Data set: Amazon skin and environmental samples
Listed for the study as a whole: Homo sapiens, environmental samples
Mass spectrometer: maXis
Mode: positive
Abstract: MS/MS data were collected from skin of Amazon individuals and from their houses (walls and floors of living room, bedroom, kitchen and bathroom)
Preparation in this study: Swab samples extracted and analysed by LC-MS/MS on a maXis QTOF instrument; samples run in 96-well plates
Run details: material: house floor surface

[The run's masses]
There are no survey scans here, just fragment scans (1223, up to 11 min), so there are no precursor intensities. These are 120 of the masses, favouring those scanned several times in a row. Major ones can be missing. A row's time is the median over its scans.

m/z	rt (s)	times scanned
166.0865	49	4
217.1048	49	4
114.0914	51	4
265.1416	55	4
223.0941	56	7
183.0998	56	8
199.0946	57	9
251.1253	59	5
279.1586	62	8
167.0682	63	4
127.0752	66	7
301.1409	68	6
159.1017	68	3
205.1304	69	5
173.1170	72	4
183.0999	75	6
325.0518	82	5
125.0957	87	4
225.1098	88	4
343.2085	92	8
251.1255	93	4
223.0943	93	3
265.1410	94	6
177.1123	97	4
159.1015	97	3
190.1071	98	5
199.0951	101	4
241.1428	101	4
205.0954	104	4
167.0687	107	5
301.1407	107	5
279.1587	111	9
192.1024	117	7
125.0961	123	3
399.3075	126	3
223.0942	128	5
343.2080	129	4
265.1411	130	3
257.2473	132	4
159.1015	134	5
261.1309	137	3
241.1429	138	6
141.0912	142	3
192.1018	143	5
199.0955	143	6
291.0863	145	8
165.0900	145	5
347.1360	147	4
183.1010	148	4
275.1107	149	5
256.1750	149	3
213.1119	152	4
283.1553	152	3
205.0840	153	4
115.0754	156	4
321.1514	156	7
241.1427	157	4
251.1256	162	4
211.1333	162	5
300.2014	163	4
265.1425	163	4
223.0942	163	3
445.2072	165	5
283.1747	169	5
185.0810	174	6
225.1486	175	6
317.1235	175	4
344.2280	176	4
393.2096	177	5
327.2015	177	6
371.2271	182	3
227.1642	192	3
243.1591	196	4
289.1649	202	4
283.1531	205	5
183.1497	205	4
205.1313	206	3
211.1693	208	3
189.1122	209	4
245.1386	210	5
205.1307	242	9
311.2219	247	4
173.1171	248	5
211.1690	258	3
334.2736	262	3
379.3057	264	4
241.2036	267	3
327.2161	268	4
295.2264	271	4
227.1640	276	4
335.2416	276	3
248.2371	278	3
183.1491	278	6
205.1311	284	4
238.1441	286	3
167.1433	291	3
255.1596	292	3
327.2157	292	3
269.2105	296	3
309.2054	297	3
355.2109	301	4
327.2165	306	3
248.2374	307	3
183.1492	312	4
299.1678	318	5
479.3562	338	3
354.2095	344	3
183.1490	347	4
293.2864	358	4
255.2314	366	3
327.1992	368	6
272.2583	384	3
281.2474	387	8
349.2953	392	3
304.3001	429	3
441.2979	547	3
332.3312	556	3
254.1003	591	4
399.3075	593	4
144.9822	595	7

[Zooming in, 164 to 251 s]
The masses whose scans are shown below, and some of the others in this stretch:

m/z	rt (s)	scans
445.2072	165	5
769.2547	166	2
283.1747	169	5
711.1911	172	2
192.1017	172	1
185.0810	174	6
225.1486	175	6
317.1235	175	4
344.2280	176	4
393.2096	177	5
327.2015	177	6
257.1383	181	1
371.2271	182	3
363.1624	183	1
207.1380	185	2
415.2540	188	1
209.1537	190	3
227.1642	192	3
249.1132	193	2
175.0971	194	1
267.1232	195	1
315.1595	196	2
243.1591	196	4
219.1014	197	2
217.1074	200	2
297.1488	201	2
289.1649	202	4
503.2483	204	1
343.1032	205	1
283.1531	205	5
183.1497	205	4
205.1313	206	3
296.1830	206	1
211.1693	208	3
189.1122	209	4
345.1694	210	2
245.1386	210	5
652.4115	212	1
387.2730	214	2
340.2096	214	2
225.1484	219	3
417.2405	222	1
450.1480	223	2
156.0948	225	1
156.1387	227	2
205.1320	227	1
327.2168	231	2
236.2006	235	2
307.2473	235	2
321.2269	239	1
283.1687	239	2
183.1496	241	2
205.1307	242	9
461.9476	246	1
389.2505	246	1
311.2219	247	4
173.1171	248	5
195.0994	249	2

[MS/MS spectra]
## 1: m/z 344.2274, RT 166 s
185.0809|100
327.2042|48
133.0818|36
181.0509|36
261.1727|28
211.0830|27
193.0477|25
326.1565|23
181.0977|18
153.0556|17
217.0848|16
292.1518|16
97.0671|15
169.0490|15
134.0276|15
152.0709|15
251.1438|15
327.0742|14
Tentative composition C14H34NO8+. A better scan would help confirm this. Much of the strong signal is not assigned to this ion.

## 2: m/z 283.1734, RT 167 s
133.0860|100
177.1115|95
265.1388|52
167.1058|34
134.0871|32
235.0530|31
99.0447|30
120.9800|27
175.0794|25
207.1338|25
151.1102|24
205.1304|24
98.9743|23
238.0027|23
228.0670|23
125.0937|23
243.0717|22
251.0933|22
Tentative composition C12H27O7+. A better scan would help confirm this.

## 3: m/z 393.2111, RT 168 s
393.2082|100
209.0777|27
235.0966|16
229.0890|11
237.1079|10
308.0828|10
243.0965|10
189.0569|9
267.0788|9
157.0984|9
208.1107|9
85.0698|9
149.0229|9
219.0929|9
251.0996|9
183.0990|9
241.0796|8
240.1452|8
Composition C16H34NaO9+; not identified further. This ion alone may not settle the call.

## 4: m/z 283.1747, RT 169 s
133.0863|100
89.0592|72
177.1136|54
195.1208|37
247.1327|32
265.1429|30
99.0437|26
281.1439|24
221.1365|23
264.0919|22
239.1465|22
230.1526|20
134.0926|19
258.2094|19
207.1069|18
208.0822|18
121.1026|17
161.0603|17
Fragments with one fitting formula: 133.0863 C6H13O3+, 89.0592 C4H9O2+. No formula scored well. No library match.

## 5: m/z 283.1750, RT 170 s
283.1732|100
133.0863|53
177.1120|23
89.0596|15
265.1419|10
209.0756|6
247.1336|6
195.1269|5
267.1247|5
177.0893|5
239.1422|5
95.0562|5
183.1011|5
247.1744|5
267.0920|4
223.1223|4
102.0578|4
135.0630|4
Tentatively Hexaethylene glycol, OCCOCCOCCOCCOCCOCCO (C12H26O7, [M+H]+). (p = 0.62).
Ranked candidates for C12H26O7 [M+H]+:
Hexaethylene glycol, OCCOCCOCCOCCOCCOCCO 62%
something else 38%
Peak assignments:
283.1732 C12H27O7+ (precursor)
183.1011 C10H15O3+
177.1120 C8H17O4+
133.0863 C6H13O3+
89.0596 C4H9O2+

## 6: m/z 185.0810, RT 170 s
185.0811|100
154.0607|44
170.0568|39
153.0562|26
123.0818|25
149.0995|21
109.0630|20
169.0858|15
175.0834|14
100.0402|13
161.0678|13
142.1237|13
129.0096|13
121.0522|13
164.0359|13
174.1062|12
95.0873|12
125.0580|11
Composition C9H13O4+; not identified further. A better scan would help confirm this. Much of the strong signal is not assigned to this ion.

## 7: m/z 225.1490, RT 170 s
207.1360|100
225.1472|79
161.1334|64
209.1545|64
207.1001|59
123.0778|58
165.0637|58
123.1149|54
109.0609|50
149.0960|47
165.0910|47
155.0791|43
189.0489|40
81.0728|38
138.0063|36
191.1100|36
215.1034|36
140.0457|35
Composition C13H21O3+; not identified further. Much of the strong signal is not assigned to this ion.

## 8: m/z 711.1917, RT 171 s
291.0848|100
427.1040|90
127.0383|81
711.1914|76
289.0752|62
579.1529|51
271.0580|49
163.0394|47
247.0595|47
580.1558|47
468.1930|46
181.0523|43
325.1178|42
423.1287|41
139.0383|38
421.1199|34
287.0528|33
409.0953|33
Tentative composition C35H35O16+. (p = 0.63).
Peak assignments:
711.1914 C35H35O16+ (precursor)
580.1558 C30H28O12+•
579.1529 C30H27O12+
468.1930 C30H28O5+•
427.1040 C22H19O9+
423.1287 C20H23O10+
409.0953 C15H21O13+
291.0848 C15H15O6+
289.0752 C8H17O11+
247.0595 C13H11O5+
163.0394 C9H7O3+
139.0383 C7H7O3+
127.0383 C6H7O3+

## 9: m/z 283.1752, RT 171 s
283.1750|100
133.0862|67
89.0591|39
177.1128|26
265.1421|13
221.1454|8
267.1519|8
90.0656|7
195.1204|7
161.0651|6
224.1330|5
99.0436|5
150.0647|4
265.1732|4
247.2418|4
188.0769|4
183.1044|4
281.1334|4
Tentatively Hexaethylene glycol, OCCOCCOCCOCCOCCOCCO (C12H26O7, [M+H]+). (p = 0.56). Class: Organooxygen compounds.
Ranked candidates for C12H26O7 [M+H]+:
Hexaethylene glycol, OCCOCCOCCOCCOCCOCCO 56%
something else 44%
Peak assignments:
283.1750 C12H27O7+ (precursor)
177.1128 C8H17O4+
133.0862 C6H13O3+
99.0436 C5H7O2+
89.0591 C4H9O2+

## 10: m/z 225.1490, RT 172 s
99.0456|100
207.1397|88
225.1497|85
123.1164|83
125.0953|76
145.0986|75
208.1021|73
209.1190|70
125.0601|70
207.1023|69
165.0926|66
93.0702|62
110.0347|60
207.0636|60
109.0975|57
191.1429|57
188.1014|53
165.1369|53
Composition C13H21O3+; not identified further. A better scan would help confirm this.

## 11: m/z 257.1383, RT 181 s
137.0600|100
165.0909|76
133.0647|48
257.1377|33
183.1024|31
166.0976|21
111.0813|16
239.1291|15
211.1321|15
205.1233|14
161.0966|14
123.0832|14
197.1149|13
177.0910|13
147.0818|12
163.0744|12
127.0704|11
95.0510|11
C13H21O5+; most likely C13H20O5 as [M+H]+. No structure assigned. (p = 0.86).
Ranked candidates for C13H20O5 [M+H]+:
2-[4-(3-Hydroxypropyl)-2-methoxyphenoxy]-1,3-propanediol, COc1cc(CCCO)ccc1OC(CO)CO 41%
something else 59%
Peak assignments:
257.1377 C13H21O5+ (precursor)
239.1291 C13H19O4+ (loss of H2O)
211.1321 C12H19O3+ (loss of CH2O2)
183.1024 C10H15O3+ (loss of C3H6O2)
177.0910 C11H13O2+
165.0909 C10H13O2+ (loss of C3H8O3)
163.0744 C10H11O2+
161.0966 C11H13O+
137.0600 C8H9O2+
133.0647 C9H9O+
111.0813 C7H11O+

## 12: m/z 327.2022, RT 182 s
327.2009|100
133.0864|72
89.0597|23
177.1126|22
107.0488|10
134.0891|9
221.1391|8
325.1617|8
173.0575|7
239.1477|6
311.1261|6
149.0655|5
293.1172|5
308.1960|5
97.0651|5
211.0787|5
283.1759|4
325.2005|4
heptaethylene glycol, OCCOCCOCCOCCOCCOCCOCCO or a close isomer (C14H30O8, [M+H]+). (p = 0.97). Class: Organooxygen compounds.
Ranked candidates for C14H30O8 [M+H]+:
heptaethylene glycol, OCCOCCOCCOCCOCCOCCOCCO 31%
something else 69%
Peak assignments:
327.2009 C14H31O8+ (precursor)
283.1759 C12H27O7+ (loss of C2H4O)
239.1477 C10H23O6+ (loss of C4H8O2)
221.1391 C10H21O5+
177.1126 C8H17O4+
133.0864 C6H13O3+
107.0488 C7H7O+
97.0651 C6H9O+
89.0597 C4H9O2+

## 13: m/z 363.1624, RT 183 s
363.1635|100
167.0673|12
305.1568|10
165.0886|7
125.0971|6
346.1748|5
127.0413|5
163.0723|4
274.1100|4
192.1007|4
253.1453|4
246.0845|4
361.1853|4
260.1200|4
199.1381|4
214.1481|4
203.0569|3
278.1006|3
Fragments with one fitting formula: 125.0971 C8H13O+. No formula scored well. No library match.

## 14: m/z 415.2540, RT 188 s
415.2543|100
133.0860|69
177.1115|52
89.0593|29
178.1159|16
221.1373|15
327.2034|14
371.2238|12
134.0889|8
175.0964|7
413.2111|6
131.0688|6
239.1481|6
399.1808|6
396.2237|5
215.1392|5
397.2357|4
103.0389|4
[M+H]+ of C18H38O10. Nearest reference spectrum Nonaethylene glycol, OCCOCCOCCOCCOCCOCCOCCOCCOCCO; the fit is partial, so an isomer is as likely.
Peak assignments:
415.2543 C18H39O10+ (precursor)
327.2034 C14H31O8+ (loss of C4H8O2)
239.1481 C10H23O6+
221.1373 C10H21O5+
177.1115 C8H17O4+
175.0964 C8H15O4+
133.0860 C6H13O3+
89.0593 C4H9O2+

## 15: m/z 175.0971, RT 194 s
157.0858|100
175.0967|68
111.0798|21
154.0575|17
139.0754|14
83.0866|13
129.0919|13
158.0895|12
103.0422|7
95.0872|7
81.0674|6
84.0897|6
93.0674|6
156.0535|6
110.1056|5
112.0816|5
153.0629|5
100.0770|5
C8H15O4+; most likely C8H14O4 as [M+H]+. No structure assigned. (p = 0.94).
Peak assignments:
175.0967 C8H15O4+ (precursor)
157.0858 C8H13O3+ (loss of H2O)
139.0754 C8H11O2+ (loss of 2 H2O)
129.0919 C7H13O2+ (loss of CH2O2)
111.0798 C7H11O+ (loss of CH2O2 + H2O)

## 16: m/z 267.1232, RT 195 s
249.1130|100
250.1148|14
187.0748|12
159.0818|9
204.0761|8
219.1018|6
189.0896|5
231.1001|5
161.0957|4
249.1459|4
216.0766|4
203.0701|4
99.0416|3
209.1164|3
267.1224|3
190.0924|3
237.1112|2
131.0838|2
C14H19O5+; most likely C14H18O5 as [M+H]+. No structure assigned. (p = 0.94).
Peak assignments:
267.1224 C14H19O5+ (precursor)
249.1130 C14H17O4+ (loss of H2O)
231.1001 C14H15O3+ (loss of 2 H2O)
219.1018 C13H15O3+ (loss of CH4O2)
187.0748 C12H11O2+
161.0957 C11H13O+

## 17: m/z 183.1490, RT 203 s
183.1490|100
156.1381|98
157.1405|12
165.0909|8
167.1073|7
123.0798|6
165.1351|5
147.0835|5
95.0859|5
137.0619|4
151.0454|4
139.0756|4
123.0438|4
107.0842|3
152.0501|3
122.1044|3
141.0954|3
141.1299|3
C10H19N2O+; most likely C10H18N2O as [M+H]+. No structure assigned. (p = 0.90).
Peak assignments:
183.1490 C10H19N2O+ (precursor)
156.1381 C9H18NO+ (loss of HCN)
123.0798 C8H11O+ (loss of C2H8N2)
95.0859 C7H11+ (loss of C3H8N2O)

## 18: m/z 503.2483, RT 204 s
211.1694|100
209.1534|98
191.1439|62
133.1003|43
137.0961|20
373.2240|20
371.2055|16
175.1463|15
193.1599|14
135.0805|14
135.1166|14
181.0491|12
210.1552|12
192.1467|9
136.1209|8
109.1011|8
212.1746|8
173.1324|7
C24H39O11+; most likely C24H38O11 as [M+H]+. No structure assigned. (p = 0.94).
Peak assignments:
373.2240 C19H33O7+
371.2055 C19H31O7+
211.1694 C13H23O2+
209.1534 C13H21O2+
193.1599 C13H21O+
191.1439 C13H19O+
181.0491 C9H9O4+
173.1324 C13H17+
137.0961 C9H13O+
135.1166 C10H15+
135.0805 C9H11O+
133.1003 C10H13+
109.1011 C8H13+

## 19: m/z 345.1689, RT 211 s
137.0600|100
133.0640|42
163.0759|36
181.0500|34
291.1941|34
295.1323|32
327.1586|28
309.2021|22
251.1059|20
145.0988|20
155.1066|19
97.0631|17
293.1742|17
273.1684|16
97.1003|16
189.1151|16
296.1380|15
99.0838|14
Composition C20H25O5+; not identified further. (p = 0.95).
Ranked candidates:
3,4-Divanillyltetrahydrofuran, COc1cc(CC2COCC2Cc2ccc(O)c(OC)c2)ccc1O as [M+H]+ 10%
Secoisolariciresinol, COc1cc(CC(CO)C(CO)Cc2ccc(O)c(OC)c2)ccc1O as [M+H-H2O]+ 5%
something else 85%
Peak assignments:
327.1586 C20H23O4+ (loss of H2O)
295.1323 C19H19O3+
251.1059 C17H15O2+
181.0500 C9H9O4+
163.0759 C10H11O2+
155.1066 C9H15O2+
137.0600 C8H9O2+
133.0640 C9H9O+
97.1003 C7H13+

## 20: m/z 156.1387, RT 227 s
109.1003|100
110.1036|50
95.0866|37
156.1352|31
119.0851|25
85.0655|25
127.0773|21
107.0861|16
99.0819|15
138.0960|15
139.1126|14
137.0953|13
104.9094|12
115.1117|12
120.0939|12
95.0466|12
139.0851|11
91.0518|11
Composition C9H18NO+; not identified further. (p = 0.93).
Peak assignments:
139.1126 C9H15O+ (loss of NH3)
120.0939 C9H12+•
115.1117 C7H15O+ (loss of C2H3N)
109.1003 C8H13+ (loss of CH5NO)
107.0861 C8H11+
95.0866 C7H11+ (loss of C2H7NO)
85.0655 C5H9O+ (loss of C4H9N)

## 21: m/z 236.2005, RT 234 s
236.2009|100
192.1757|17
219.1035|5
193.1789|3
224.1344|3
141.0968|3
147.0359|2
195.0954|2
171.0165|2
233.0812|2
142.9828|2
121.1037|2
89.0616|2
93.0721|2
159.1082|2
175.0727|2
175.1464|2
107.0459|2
Tentative composition C15H26NO+.

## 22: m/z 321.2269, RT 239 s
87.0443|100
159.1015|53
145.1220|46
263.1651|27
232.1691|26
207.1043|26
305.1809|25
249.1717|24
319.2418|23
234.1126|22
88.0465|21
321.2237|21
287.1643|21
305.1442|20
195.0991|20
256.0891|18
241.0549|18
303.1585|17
Tentative composition C16H33O6+. Much of the strong signal is not assigned to this ion.

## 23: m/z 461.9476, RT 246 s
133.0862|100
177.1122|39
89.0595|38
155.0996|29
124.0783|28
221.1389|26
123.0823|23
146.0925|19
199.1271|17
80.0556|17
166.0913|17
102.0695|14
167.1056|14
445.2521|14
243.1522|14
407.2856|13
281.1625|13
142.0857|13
Fragments with one fitting formula: 133.0862 C6H13O3+, 89.0595 C4H9O2+. No formula scored well. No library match.

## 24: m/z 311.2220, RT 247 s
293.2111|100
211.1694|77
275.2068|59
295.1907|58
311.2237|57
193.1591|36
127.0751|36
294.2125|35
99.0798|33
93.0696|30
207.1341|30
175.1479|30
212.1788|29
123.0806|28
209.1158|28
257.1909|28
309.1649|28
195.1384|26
Composition C18H31O4+; not identified further. (p = 0.99).
Peak assignments:
311.2237 C18H31O4+ (precursor)
295.1907 C17H27O4+ (loss of CH4)
293.2111 C18H29O3+ (loss of H2O)
257.1909 C18H25O+ (loss of 3 H2O)
211.1694 C13H23O2+
195.1384 C12H19O2+
193.1591 C13H21O+
175.1479 C13H19+
127.0751 C7H11O2+
123.0806 C8H11O+
99.0798 C6H11O+
93.0696 C7H9+

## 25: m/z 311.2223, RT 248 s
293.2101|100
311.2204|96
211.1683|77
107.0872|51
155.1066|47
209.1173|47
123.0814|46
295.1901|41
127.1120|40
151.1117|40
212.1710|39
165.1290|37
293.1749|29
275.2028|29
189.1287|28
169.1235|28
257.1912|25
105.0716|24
Composition C18H31O4+; not identified further. (p = 0.99).
Peak assignments:
311.2204 C18H31O4+ (precursor)
295.1901 C17H27O4+ (loss of CH4)
293.2101 C18H29O3+ (loss of H2O)
257.1912 C18H25O+ (loss of 3 H2O)
211.1683 C13H23O2+
209.1173 C12H17O3+
155.1066 C9H15O2+
151.1117 C10H15O+
127.1120 C8H15O+
123.0814 C8H11O+

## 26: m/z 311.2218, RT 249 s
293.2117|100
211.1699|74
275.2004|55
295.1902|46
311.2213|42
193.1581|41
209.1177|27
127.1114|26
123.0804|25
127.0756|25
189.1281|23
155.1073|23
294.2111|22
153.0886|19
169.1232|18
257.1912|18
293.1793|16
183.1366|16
Composition C18H31O4+; not identified further. (p = 0.96).
Peak assignments:
311.2213 C18H31O4+ (precursor)
295.1902 C17H27O4+ (loss of CH4)
293.2117 C18H29O3+ (loss of H2O)
275.2004 C18H27O2+ (loss of 2 H2O)
257.1912 C18H25O+ (loss of 3 H2O)
211.1699 C13H23O2+
209.1177 C12H17O3+
193.1581 C13H21O+
169.1232 C10H17O2+
155.1073 C9H15O2+
127.1114 C8H15O+
127.0756 C7H11O2+
123.0804 C8H11O+

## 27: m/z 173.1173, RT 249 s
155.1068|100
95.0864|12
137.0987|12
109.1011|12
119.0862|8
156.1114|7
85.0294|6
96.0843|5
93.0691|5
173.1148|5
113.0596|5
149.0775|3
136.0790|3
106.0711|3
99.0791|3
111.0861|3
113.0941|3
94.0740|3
C9H17O3+; most likely C9H16O3 as [M+H]+. No structure assigned. (p = 0.94).
Ranked candidates for C9H16O3 [M+H]+:
4-oxononanoic acid, CCCCCC(=O)CCC(=O)O 20%
6-(2-hydroxybutyl)oxan-2-one, CCC(O)CC1CCCC(=O)O1 6%
something else 74%
Peak assignments:
155.1068 C9H15O2+ (loss of H2O)
119.0862 C9H11+ (loss of 3 H2O)
113.0596 C6H9O2+ (loss of C3H8O)
109.1011 C8H13+ (loss of CH2O2 + H2O)
95.0864 C7H11+ (loss of C2H6O3)
93.0691 C7H9+
85.0294 C4H5O2+ (loss of C5H12O)

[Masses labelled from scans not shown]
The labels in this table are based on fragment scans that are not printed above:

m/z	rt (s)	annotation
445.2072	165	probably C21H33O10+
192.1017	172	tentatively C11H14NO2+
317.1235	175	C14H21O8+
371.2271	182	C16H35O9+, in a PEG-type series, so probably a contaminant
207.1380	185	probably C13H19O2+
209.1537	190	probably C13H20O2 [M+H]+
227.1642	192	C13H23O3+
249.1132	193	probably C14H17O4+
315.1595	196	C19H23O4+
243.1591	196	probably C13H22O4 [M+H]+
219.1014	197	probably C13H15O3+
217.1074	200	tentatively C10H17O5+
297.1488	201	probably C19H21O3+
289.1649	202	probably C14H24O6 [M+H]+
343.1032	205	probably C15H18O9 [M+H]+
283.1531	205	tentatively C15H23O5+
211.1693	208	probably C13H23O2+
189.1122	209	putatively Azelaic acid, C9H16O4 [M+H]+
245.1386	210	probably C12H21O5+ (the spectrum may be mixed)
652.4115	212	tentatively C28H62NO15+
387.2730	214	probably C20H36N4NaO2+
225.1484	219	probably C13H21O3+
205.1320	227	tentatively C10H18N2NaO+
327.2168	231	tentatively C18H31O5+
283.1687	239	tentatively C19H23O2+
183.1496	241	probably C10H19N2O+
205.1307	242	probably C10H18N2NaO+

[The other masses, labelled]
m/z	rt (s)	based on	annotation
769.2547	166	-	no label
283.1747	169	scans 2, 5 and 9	tentatively Hexaethylene glycol, C12H26O7 [M+H]+, usually a lab contaminant
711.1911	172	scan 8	tentatively C35H35O16+
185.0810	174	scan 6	probably C9H13O4+ (the spectrum may be mixed)
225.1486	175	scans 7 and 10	probably C13H21O3+ (the spectrum may be mixed)
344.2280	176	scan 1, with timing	probably [M+NH4]+ of the molecule that gives 327.2015 (heptaethylene glycol or an isomer), usually a lab contaminant
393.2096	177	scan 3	probably C16H34NaO9+
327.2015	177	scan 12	heptaethylene glycol or an isomer, C14H30O8 [M+H]+, usually a lab contaminant
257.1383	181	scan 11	probably C13H20O5 [M+H]+
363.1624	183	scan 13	no label
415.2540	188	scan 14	tentatively Nonaethylene glycol or an isomer, C18H38O10 [M+H]+, usually a lab contaminant
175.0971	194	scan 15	probably C8H14O4 [M+H]+
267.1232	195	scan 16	probably C14H18O5 [M+H]+
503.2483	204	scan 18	probably C24H38O11 [M+H]+
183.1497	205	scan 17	probably C10H18N2O [M+H]+
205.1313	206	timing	probably [M+Na]+ of the molecule that gives 183.1497 (C10H18N2O)
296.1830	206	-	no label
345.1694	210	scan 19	C20H25O5+
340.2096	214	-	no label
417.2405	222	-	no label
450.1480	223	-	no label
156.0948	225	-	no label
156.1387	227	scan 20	C9H18NO+
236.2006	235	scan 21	tentatively C15H26NO+
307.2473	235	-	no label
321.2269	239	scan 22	tentatively C16H33O6+ (the spectrum may be mixed)
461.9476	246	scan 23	no label
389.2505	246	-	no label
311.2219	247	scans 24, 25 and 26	C18H31O4+
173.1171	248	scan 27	probably C9H16O3 [M+H]+
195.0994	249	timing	probably [M+Na]+ of the molecule that gives 173.1171 (C9H16O3)

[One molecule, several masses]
- At 177 s, 2 masses probably come from one molecule, heptaethylene glycol or an isomer (C14H30O8), usually a lab contaminant: 327.2015 [M+H]+ and 344.2280 [M+NH4]+.
- At 205 s, 2 masses probably come from one molecule, C10H18N2O: 183.1497 [M+H]+ and 205.1313 [M+Na]+.
- At 248 s, 2 masses probably come from one molecule, C9H16O3: 173.1171 [M+H]+ and 195.0994 [M+Na]+.